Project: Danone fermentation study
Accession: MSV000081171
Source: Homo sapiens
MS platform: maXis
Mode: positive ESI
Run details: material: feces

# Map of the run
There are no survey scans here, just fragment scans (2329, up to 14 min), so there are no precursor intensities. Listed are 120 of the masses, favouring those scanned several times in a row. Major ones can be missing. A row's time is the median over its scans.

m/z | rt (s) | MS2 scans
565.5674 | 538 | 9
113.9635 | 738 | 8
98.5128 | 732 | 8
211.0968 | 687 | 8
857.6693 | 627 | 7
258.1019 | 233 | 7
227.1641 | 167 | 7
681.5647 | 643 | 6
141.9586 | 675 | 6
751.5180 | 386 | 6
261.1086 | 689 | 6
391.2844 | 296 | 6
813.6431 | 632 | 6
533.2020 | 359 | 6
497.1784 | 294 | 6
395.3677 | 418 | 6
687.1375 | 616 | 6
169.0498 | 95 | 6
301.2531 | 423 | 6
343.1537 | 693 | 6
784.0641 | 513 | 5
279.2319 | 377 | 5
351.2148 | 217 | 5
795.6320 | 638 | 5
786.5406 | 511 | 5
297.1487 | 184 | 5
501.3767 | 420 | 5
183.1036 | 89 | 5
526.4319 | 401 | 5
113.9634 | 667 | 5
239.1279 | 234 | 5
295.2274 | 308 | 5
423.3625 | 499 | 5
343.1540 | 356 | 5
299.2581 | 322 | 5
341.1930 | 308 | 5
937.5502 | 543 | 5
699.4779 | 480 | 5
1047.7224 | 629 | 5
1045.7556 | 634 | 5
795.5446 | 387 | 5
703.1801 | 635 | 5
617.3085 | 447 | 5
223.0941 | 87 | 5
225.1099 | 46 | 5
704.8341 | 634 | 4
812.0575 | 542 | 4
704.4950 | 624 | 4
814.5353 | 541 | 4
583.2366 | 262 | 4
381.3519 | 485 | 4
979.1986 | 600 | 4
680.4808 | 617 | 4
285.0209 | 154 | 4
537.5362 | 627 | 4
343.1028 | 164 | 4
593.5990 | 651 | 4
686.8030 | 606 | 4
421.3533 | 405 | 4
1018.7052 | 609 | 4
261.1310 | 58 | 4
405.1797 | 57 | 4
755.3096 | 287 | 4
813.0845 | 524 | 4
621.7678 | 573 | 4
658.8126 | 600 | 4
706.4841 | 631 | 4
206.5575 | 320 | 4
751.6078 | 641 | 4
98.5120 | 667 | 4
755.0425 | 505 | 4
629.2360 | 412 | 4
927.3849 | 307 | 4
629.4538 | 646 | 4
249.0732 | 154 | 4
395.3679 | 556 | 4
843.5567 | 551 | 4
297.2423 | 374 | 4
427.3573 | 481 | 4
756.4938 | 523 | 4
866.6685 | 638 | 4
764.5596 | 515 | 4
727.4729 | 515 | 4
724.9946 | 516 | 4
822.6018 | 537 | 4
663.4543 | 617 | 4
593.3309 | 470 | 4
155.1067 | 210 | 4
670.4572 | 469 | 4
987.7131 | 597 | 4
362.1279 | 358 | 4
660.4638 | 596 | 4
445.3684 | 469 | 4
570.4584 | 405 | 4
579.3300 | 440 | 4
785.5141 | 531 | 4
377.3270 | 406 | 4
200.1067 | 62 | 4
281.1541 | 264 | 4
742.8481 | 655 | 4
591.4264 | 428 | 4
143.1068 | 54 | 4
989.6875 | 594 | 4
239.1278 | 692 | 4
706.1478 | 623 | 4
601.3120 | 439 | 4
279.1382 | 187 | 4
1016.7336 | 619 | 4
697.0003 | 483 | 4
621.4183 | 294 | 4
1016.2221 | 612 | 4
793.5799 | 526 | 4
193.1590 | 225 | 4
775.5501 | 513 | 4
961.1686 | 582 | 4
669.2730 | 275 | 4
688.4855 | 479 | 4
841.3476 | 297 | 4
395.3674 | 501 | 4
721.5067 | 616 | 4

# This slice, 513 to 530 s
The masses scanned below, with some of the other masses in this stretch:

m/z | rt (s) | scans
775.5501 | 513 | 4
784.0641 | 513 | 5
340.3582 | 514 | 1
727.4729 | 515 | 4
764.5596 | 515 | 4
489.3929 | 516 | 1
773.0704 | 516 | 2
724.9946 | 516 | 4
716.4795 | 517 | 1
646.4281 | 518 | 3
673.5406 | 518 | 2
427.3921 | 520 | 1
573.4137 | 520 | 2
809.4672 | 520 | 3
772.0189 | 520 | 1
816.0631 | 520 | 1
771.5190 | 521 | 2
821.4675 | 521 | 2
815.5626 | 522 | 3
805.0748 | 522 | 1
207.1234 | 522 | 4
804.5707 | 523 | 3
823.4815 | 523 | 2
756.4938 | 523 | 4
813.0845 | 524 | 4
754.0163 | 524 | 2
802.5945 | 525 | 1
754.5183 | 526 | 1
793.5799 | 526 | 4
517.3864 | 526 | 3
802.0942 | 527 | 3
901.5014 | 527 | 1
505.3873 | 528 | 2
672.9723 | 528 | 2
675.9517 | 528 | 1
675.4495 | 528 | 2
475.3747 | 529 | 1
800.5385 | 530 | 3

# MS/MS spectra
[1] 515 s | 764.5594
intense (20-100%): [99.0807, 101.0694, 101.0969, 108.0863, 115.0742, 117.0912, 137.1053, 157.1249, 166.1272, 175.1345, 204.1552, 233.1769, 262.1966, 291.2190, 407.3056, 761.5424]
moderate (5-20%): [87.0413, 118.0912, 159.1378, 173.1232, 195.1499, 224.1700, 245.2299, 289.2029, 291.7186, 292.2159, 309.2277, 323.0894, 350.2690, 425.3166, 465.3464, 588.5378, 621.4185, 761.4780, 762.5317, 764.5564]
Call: Tentatively the lipid PC 36:4 (C44H80NO8P, [M+H-H2O]+). This scan alone may not settle the call. Confidence 0.68.
Assigned peaks:
  764.5564 C44H79NO7P+ (precursor)
  588.5378 C38H70NO3+
  465.3464 C28H50O3P+
  425.3166 C25H46O3P+
  350.2690 C21H36NO3+
  291.2190 C18H29NO2+•
  289.2029 C18H27NO2+•
  233.1769 C15H23NO+•
  175.1345 C12H17N+•
  159.1378 C9H19O2+
  117.0912 C6H13O2+
  101.0969 C6H13O+
  99.0807 C6H11O+

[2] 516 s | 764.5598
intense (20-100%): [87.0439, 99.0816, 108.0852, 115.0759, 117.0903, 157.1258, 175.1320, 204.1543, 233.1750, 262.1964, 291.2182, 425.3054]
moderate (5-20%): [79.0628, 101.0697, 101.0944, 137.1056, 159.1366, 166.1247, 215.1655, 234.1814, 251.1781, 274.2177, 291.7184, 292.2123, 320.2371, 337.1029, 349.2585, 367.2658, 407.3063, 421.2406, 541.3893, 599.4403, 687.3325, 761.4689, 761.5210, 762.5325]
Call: Best ion formula, uncertain: C44H79NO7P+. This scan alone may not settle the call.

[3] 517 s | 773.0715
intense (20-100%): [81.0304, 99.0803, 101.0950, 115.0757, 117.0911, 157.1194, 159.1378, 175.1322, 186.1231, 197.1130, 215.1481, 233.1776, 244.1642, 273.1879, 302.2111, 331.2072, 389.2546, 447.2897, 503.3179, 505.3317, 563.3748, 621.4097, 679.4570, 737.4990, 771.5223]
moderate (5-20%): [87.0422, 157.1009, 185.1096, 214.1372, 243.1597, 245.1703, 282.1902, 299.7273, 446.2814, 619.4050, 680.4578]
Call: Fragments with one fitting formula: 157.1009 C12H13+, 117.0911 C6H13O2+, 115.0757 C6H11O2+.

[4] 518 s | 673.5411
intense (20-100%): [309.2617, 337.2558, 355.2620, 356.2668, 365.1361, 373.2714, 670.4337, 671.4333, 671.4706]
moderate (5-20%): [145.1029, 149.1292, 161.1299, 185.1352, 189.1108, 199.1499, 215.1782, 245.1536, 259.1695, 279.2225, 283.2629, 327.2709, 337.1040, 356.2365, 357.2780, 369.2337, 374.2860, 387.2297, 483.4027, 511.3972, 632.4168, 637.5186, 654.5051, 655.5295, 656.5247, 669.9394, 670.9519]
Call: Ion formula C42H73O6+; adduct and structure open.

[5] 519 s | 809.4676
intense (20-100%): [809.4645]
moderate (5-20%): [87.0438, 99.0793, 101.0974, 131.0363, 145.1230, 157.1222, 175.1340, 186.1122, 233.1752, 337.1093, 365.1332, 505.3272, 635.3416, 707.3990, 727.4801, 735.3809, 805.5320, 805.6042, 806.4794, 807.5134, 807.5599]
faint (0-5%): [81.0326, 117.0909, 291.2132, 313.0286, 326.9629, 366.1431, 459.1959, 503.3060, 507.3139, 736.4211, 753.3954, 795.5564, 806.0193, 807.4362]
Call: Best ion formula, uncertain: C43H69O14+. This scan alone may not settle the call.

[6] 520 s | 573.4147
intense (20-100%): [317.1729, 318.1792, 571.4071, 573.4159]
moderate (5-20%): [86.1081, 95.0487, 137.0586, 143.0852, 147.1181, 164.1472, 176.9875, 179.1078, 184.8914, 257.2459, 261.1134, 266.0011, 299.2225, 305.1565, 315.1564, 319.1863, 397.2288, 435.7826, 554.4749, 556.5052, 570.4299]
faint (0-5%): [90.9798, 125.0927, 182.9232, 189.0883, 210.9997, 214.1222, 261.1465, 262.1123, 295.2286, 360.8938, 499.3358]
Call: Best ion formula, uncertain: C33H58NaO6+. This scan alone may not settle the call. Confidence 0.76.
Assigned peaks:
  573.4159 C33H58NaO6+ (precursor)
  319.1863 C17H28NaO4+
  317.1729 C17H26NaO4+
  315.1564 C17H24NaO4+
  299.2225 C17H31O4+
  261.1465 C14H22NaO3+
  261.1134 C15H17O4+
  257.2459 C16H33O2+
  189.0883 C10H14NaO2+
  143.0852 C11H11+
  125.0927 C6H14NaO+
  95.0487 C6H7O+
  90.9798 C3NaO2+

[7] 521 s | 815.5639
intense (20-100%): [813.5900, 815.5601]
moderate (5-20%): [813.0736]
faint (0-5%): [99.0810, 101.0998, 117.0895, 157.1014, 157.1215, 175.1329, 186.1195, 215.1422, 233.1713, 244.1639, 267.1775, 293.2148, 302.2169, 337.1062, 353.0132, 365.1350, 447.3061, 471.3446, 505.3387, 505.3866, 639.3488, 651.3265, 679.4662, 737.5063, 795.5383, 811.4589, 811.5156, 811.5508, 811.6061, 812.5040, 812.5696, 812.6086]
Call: Fragments with one fitting formula: 157.1014 C12H13+, 99.0810 C6H11O+.

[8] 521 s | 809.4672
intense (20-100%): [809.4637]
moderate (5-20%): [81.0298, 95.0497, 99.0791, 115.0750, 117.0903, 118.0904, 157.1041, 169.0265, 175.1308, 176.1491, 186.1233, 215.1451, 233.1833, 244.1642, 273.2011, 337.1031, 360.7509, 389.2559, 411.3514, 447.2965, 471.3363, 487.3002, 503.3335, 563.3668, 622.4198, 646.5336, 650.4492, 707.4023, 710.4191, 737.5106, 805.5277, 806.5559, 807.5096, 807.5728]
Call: Best ion formula, uncertain: C43H69O14+. This scan alone may not settle the call.

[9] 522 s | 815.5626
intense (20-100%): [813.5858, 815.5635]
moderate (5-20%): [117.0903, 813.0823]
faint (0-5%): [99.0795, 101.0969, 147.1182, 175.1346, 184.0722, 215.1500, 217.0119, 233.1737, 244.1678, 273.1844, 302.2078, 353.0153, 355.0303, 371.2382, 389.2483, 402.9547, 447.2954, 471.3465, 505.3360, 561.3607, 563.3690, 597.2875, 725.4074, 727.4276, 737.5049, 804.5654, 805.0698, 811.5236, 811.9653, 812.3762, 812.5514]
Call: Best ion formula, uncertain: C42H82NNaO10P+. What was isolated is the M+1 isotope of that ion.

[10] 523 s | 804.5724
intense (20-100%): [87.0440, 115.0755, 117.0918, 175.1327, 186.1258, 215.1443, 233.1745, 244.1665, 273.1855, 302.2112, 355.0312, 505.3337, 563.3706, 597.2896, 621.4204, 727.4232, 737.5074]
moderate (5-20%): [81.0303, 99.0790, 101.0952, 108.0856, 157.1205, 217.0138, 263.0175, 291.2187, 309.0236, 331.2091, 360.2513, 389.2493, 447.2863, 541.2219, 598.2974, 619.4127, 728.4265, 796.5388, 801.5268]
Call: Fragments with one fitting formula: 117.0918 C6H13O2+, 115.0755 C6H11O2+, 87.0440 C4H7O2+.

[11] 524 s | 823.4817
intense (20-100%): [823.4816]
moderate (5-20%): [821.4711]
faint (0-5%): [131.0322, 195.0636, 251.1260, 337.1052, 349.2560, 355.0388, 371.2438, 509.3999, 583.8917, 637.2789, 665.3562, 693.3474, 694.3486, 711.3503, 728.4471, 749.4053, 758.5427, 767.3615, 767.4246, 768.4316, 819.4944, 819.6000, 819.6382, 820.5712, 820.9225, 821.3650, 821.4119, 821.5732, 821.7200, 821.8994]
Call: Ion formula C42H72NaO14+; adduct and structure open. This scan alone may not settle the call.

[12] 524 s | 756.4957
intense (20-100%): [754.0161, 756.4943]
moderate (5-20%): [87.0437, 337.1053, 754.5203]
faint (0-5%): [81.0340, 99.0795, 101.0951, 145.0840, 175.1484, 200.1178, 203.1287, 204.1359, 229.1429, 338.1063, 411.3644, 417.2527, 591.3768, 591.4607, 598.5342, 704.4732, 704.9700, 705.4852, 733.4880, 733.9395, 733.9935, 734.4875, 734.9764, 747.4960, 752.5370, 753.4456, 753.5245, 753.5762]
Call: Fragments with one fitting formula: 87.0437 C4H7O2+, 81.0340 C5H5O+.

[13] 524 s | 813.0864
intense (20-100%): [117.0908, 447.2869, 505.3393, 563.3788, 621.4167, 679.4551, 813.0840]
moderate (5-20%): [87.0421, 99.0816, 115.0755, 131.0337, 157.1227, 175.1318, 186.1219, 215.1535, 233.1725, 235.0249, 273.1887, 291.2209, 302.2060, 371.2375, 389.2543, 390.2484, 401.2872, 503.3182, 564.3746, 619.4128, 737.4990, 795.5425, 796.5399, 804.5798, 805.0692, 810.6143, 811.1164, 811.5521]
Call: Fragments with one fitting formula: 157.1227 C9H17O2+, 115.0755 C6H11O2+.

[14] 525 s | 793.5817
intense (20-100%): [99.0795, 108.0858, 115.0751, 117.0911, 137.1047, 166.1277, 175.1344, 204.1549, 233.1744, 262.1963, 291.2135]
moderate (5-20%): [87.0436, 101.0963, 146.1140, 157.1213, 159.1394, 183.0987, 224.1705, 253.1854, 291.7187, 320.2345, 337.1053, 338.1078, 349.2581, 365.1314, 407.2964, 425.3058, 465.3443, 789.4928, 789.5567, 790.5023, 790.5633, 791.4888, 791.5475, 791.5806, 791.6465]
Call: Fragments with one fitting formula: 117.0911 C6H13O2+, 101.0963 C6H13O+, 87.0436 C4H7O2+.

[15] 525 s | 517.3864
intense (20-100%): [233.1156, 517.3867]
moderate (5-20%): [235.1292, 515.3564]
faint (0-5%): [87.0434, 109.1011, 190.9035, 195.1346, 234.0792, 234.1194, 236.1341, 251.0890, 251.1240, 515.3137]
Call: Ion C30H54NaO5+, likely [M+Na]+ of C30H54O5; structure open. Confidence 0.85.
Assigned peaks:
  517.3867 C30H54NaO5+ (precursor)
  251.1240 C12H20NaO4+
  235.1292 C12H20NaO3+
  233.1156 C12H18NaO3+

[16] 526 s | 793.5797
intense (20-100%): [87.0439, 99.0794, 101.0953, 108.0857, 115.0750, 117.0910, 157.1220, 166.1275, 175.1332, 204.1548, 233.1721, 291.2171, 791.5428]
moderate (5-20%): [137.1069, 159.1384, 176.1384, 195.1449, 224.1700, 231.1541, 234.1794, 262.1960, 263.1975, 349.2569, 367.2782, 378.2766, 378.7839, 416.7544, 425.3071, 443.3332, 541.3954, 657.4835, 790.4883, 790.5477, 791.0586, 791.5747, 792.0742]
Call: Fragments with one fitting formula: 159.1384 C9H19O2+, 137.1069 C8H13N2+, 87.0439 C4H7O2+.

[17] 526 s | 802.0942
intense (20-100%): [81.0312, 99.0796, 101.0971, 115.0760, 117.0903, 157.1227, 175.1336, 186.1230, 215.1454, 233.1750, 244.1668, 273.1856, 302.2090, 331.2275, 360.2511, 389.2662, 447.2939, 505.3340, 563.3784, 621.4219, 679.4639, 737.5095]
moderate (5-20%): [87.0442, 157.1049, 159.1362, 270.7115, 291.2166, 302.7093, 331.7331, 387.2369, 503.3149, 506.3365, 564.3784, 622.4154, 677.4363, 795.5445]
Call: Fragments with one fitting formula: 157.1227 C9H17O2+, 115.0760 C6H11O2+, 87.0442 C4H7O2+.

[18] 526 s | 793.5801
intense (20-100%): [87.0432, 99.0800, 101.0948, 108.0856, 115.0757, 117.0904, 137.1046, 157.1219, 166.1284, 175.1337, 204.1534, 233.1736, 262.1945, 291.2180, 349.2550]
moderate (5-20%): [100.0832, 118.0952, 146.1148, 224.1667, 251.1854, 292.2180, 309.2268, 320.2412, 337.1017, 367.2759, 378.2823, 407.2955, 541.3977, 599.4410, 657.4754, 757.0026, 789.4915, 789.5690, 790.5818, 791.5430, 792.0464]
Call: Fragments with one fitting formula: 115.0757 C6H11O2+, 87.0432 C4H7O2+.

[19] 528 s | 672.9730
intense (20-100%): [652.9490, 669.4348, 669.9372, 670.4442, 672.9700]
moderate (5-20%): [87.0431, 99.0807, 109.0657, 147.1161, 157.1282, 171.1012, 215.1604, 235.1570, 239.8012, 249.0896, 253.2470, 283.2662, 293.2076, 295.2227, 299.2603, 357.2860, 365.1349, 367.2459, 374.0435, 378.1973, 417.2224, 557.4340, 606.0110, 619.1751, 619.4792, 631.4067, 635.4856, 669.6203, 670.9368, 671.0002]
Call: Fragments with one fitting formula: 147.1161 C11H15+, 109.0657 C7H9O+, 99.0807 C6H11O+, 87.0431 C4H7O2+.

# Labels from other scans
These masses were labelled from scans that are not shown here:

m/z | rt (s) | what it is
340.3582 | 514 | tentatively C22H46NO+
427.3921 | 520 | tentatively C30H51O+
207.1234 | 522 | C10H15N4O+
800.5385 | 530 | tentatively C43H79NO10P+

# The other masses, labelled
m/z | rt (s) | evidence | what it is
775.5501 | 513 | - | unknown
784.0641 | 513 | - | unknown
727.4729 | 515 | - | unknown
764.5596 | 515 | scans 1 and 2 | tentatively PC 36:4, C44H80NO8P [M+H-H2O]+
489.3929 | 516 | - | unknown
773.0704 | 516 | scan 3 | unknown
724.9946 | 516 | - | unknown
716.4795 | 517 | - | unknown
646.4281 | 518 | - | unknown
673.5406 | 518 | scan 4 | probably C42H73O6+
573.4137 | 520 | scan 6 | tentatively C33H58NaO6+
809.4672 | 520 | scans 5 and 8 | tentatively C43H69O14+
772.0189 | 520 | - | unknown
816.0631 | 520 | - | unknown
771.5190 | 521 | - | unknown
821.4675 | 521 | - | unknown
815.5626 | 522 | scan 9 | perhaps an isotope peak of C42H82NNaO10P+
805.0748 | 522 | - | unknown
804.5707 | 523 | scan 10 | unknown
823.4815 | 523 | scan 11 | probably C42H72NaO14+
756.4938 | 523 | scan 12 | unknown
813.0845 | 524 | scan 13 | unknown
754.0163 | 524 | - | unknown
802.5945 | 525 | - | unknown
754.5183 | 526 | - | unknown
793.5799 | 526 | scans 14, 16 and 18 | unknown
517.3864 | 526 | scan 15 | probably C30H54O5 [M+Na]+
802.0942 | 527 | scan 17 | unknown
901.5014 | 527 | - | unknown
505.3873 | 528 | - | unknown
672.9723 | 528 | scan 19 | unknown
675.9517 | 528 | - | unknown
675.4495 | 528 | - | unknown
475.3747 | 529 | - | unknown